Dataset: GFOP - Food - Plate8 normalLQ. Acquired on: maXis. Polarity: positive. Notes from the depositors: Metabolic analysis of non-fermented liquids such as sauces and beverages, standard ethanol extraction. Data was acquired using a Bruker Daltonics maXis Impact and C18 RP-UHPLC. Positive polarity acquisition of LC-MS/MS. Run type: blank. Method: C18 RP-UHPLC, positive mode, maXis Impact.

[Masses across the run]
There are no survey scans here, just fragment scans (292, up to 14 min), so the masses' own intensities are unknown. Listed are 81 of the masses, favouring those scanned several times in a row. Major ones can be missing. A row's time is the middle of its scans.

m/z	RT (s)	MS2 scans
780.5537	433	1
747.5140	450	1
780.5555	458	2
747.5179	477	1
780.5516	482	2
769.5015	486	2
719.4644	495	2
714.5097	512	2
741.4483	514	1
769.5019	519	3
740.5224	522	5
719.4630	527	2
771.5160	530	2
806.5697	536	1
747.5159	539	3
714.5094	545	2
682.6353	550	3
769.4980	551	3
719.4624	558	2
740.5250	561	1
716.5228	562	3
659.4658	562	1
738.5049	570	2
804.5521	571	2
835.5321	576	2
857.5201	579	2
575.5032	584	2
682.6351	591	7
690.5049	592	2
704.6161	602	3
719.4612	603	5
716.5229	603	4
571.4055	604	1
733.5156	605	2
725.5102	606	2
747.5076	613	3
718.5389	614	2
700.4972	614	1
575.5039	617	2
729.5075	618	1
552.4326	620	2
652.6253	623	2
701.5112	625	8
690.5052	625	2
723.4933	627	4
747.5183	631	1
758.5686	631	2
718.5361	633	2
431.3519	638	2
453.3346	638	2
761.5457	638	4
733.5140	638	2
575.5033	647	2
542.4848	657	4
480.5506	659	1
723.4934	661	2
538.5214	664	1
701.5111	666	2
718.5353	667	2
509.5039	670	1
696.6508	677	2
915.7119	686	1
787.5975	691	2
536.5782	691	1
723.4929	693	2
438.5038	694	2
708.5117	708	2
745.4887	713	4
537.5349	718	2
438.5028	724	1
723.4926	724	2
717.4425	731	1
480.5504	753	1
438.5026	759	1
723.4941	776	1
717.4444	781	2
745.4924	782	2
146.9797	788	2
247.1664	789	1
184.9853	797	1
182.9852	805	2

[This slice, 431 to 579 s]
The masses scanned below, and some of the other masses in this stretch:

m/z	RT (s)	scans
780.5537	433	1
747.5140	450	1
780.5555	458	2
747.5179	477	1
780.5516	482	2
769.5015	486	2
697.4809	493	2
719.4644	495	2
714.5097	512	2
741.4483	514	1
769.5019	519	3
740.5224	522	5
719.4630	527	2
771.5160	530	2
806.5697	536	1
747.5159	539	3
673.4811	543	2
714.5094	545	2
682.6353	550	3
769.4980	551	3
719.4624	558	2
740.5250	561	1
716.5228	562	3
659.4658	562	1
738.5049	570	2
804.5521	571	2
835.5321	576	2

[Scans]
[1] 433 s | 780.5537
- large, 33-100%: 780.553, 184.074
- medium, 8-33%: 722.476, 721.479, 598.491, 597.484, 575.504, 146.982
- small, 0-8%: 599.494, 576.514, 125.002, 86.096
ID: Tentative composition C42H80NNaO8P+. Estimated probability 0.62.
Peaks:
  86.096 = C5H12N+
  146.982 = C2H5NaO4P+
  721.479 = C39H71NaO8P+
  780.553 = precursor

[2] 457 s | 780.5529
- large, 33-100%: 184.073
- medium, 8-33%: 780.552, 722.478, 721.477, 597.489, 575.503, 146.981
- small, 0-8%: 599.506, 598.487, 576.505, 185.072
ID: Tentative composition C42H80NNaO8P+. Estimated probability 0.62.
Peaks:
  146.981 = C2H5NaO4P+
  597.489 = C39H65O4+
  721.477 = C39H71NaO8P+
  780.552 = precursor

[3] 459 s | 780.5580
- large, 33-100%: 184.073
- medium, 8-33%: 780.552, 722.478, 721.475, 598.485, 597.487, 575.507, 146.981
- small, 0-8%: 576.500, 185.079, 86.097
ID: Tentative composition C42H80NNaO8P+. Estimated probability 0.62.
Peaks:
  146.981 = C2H5NaO4P+
  721.475 = C39H71NaO8P+
  780.552 = precursor

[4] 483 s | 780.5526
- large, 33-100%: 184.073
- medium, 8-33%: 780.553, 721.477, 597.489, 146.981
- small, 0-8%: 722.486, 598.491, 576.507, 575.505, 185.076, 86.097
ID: Tentative composition C42H80NNaO8P+. Estimated probability 0.62.
Peaks:
  146.981 = C2H5NaO4P+
  597.489 = C39H65O4+
  721.477 = C39H71NaO8P+
  780.553 = precursor

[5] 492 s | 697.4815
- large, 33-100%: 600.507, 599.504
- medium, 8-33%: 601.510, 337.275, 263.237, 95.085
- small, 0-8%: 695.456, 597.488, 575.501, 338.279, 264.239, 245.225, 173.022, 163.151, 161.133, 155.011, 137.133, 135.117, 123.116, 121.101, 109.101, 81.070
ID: Ion C39H70O8P+, likely [M+H]+ of C39H69O8P; structure open. Estimated probability 0.97. Likely class: Glycerophospholipids.
Peaks:
  95.085 = C7H11+
  109.101 = C8H13+
  121.101 = C9H13+
  123.116 = C9H15+
  135.117 = C10H15+
  161.133 = C12H17+
  245.225 = C18H29+
  337.275 = C21H37O3+
  597.488 = C39H65O4+
  599.504 = C39H67O4+

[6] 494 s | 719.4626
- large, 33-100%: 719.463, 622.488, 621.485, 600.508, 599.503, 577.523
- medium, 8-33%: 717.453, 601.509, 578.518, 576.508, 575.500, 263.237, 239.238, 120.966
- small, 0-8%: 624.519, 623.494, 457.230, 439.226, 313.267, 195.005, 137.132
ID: Ion C39H69NaO8P+, likely [M+Na]+ of C39H69O8P; structure open.

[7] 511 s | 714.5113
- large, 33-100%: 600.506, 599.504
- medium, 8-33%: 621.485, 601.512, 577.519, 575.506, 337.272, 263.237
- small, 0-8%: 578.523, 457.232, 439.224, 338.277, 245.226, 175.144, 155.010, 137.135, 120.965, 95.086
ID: Tentative composition C39H73NO8P+. Estimated probability 0.86.
Peaks:
  95.086 = C7H11+
  155.010 = C3H8O5P+
  245.226 = C18H29+
  337.272 = C21H37O3+
  457.232 = C23H38O7P+
  577.519 = C37H69O4+
  621.485 = C34H70O7P+

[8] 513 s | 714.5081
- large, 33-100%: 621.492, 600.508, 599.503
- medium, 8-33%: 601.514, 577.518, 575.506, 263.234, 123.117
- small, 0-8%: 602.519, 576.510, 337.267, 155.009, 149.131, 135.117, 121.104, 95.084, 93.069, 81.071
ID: Tentative composition C39H73NO8P+. Estimated probability 0.86.
Peaks:
  93.069 = C7H9+
  123.117 = C9H15+
  135.117 = C10H15+
  149.131 = C11H17+
  577.518 = C37H69O4+

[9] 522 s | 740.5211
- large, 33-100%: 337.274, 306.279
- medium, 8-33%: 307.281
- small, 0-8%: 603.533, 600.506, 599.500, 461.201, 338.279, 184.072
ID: [M+H]+ of C41H74NO8P; a weak lead is LNAPE 18:2/N-18:2, CCCCCC=CCC=CCCCCCCCC(=O)NCCOP(=O)(O)OCC(O)COC(=O)CCCCCCCC=CCC=CCCCCC or something close to it. Estimated probability 0.65.
Peaks:
  184.072 = C5H15NO4P+
  306.279 = C20H36NO+
  337.274 = C21H37O3+
  599.500 = C39H67O4+
  600.506 = C35H71NO4P+
  603.533 = C39H71O4+

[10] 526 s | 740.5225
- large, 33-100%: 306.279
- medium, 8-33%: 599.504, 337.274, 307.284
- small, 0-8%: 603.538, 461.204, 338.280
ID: [M+H]+ of C41H74NO8P; a weak lead is LNAPE 18:2/N-18:2, CCCCCC=CCC=CCCCCCCCC(=O)NCCOP(=O)(O)OCC(O)COC(=O)CCCCCCCC=CCC=CCCCCC or something close to it. Estimated probability 0.65.
Peaks:
  306.279 = C20H36NO+
  337.274 = C21H37O3+
  599.504 = C39H67O4+

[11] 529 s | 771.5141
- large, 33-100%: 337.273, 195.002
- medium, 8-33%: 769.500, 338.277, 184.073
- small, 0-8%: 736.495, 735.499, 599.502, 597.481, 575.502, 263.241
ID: Tentative composition C40H77NaO10P+.
Peaks:
  195.002 = C3H9NaO6P+
  337.273 = C21H37O3+

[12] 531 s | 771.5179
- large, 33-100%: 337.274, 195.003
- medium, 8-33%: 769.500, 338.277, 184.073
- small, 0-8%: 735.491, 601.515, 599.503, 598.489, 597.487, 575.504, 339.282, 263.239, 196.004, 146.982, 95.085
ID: Tentative composition C40H77NaO10P+. Another ion of the same compound would help confirm this. Estimated probability 0.51.
Peaks:
  195.003 = C3H9NaO6P+
  337.274 = C21H37O3+

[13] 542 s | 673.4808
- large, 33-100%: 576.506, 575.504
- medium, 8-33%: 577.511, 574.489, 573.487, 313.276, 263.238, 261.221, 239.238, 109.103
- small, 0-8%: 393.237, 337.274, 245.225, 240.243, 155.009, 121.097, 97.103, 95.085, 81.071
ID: By mass alone: 95.085 C7H11+. No confident formula. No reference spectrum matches.

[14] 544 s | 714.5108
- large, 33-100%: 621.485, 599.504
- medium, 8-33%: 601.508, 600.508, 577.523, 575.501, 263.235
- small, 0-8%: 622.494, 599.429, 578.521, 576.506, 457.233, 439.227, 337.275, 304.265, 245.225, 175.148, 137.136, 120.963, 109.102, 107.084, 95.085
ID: Tentative composition C39H73NO8P+. Estimated probability 0.86.
Peaks:
  109.102 = C8H13+
  337.275 = C21H37O3+
  621.485 = C34H70O7P+

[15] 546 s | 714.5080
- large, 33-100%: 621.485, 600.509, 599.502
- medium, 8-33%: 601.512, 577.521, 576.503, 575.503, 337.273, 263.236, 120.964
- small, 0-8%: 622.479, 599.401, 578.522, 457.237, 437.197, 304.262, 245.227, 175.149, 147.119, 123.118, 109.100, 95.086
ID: Tentative composition C39H73NO8P+. Estimated probability 0.86.
Peaks:
  95.086 = C7H11+
  109.100 = C8H13+
  245.227 = C18H29+
  304.262 = C20H34NO+
  337.273 = C21H37O3+
  577.521 = C37H69O4+
  600.509 = C35H71NO4P+
  621.485 = C34H70O7P+
  622.479 = C33H69NO7P+

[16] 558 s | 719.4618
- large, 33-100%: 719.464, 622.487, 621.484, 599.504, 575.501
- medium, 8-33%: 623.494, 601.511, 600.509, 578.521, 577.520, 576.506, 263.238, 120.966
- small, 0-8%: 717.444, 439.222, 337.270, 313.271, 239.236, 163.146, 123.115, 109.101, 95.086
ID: Tentative composition C39H69NaO8P+. Estimated probability 0.64.
Peaks:
  95.086 = C7H11+
  109.101 = C8H13+
  239.236 = C16H31O+
  577.520 = C37H69O4+
  621.484 = C39H66NaO4+
  719.464 = precursor

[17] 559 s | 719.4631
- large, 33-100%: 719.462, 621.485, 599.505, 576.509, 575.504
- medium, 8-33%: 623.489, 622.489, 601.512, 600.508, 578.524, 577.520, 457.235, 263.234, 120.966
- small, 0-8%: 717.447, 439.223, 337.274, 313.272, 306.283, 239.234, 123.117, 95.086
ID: Tentative composition C39H69NaO8P+. Estimated probability 0.64.
Peaks:
  95.086 = C7H11+
  123.117 = C9H15+
  313.272 = C19H37O3+
  337.274 = C21H37O3+
  457.235 = C23H38O7P+
  577.520 = C37H69O4+
  621.485 = C39H66NaO4+
  719.462 = precursor

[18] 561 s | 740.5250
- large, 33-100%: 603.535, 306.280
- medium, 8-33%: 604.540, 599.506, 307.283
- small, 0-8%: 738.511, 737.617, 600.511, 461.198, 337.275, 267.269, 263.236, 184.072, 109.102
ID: Tentative composition C41H75NO8P+. Estimated probability 0.84.
Peaks:
  184.072 = C5H15NO4P+
  267.269 = C18H35O+
  600.511 = C35H71NO4P+
  603.535 = C39H71O4+

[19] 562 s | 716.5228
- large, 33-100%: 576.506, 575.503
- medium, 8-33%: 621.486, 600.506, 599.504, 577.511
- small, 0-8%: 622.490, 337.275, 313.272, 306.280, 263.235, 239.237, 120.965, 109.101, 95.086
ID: phosphatidylethanolamine; PE 34:2; C39H74NO8P; [M+H]+. Only the total of carbons and double bonds is known.
Peaks:
  239.237 = C16H31O+
  306.280 = C20H36NO+
  621.486 = C34H70O7P+

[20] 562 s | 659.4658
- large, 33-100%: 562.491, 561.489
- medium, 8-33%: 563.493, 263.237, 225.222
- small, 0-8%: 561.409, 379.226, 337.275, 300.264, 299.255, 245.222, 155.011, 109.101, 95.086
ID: Ion C36H68O8P+, likely [M+H]+ of C36H67O8P; structure open. Estimated probability 0.99. Likely class: Glycerophospholipids.
Peaks:
  95.086 = C7H11+
  109.101 = C8H13+
  155.011 = C3H8O5P+
  225.222 = C15H29O+
  561.489 = C36H65O4+

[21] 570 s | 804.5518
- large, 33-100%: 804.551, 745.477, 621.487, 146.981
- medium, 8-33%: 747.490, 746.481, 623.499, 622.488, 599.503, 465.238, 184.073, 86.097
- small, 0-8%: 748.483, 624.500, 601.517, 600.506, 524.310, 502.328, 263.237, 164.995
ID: Tentatively the lipid PC 36:4 (C44H80NO8P, [M+Na]+). Estimated probability 0.60.
Peaks:
  146.981 = C2H5NaO4P+
  599.503 = C39H67O4+
  745.477 = C41H71NaO8P+
  746.481 = C41H72NaO8P+•
  747.490 = C41H73NaO8P+
  804.551 = precursor

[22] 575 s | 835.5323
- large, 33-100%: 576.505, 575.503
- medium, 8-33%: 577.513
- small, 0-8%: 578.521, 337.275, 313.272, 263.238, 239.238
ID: Tentatively the lipid PI 34:2 (C43H79O13P, [M+H]+). Estimated probability 0.64.
Peaks:
  313.272 = C19H37O3+

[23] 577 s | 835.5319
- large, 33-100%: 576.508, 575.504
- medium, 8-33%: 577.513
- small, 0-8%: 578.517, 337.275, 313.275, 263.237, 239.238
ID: Tentatively the lipid PI 34:2 (C43H79O13P, [M+H]+). Estimated probability 0.64.

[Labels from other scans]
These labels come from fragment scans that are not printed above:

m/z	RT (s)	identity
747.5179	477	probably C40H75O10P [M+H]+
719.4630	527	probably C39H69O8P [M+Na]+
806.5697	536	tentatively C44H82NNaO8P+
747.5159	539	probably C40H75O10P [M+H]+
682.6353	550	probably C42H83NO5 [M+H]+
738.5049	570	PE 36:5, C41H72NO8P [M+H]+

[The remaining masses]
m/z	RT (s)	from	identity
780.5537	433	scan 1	tentatively C42H80NNaO8P+
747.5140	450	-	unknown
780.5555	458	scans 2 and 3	tentatively C42H80NNaO8P+
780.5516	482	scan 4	tentatively C42H80NNaO8P+
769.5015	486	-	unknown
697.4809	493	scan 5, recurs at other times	probably C39H69O8P [M+H]+ (perhaps background, or a peak's tail)
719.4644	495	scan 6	probably C39H69O8P [M+Na]+
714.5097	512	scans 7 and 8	tentatively C39H73NO8P+
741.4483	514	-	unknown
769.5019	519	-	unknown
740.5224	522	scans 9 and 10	tentatively LNAPE 18:2/N-18:2 or an isomer, C41H74NO8P [M+H]+
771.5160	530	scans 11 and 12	tentatively C40H77NaO10P+
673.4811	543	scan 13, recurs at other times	unknown (perhaps background, or a peak's tail)
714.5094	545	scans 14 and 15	tentatively C39H73NO8P+
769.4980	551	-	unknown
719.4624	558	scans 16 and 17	tentatively C39H69NaO8P+
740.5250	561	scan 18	tentatively C41H75NO8P+
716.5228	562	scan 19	PE 34:2, C39H74NO8P [M+H]+
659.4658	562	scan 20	probably C36H67O8P [M+H]+
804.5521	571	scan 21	tentatively PC 36:4, C44H80NO8P [M+Na]+
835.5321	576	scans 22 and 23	tentatively PI 34:2, C43H79O13P [M+H]+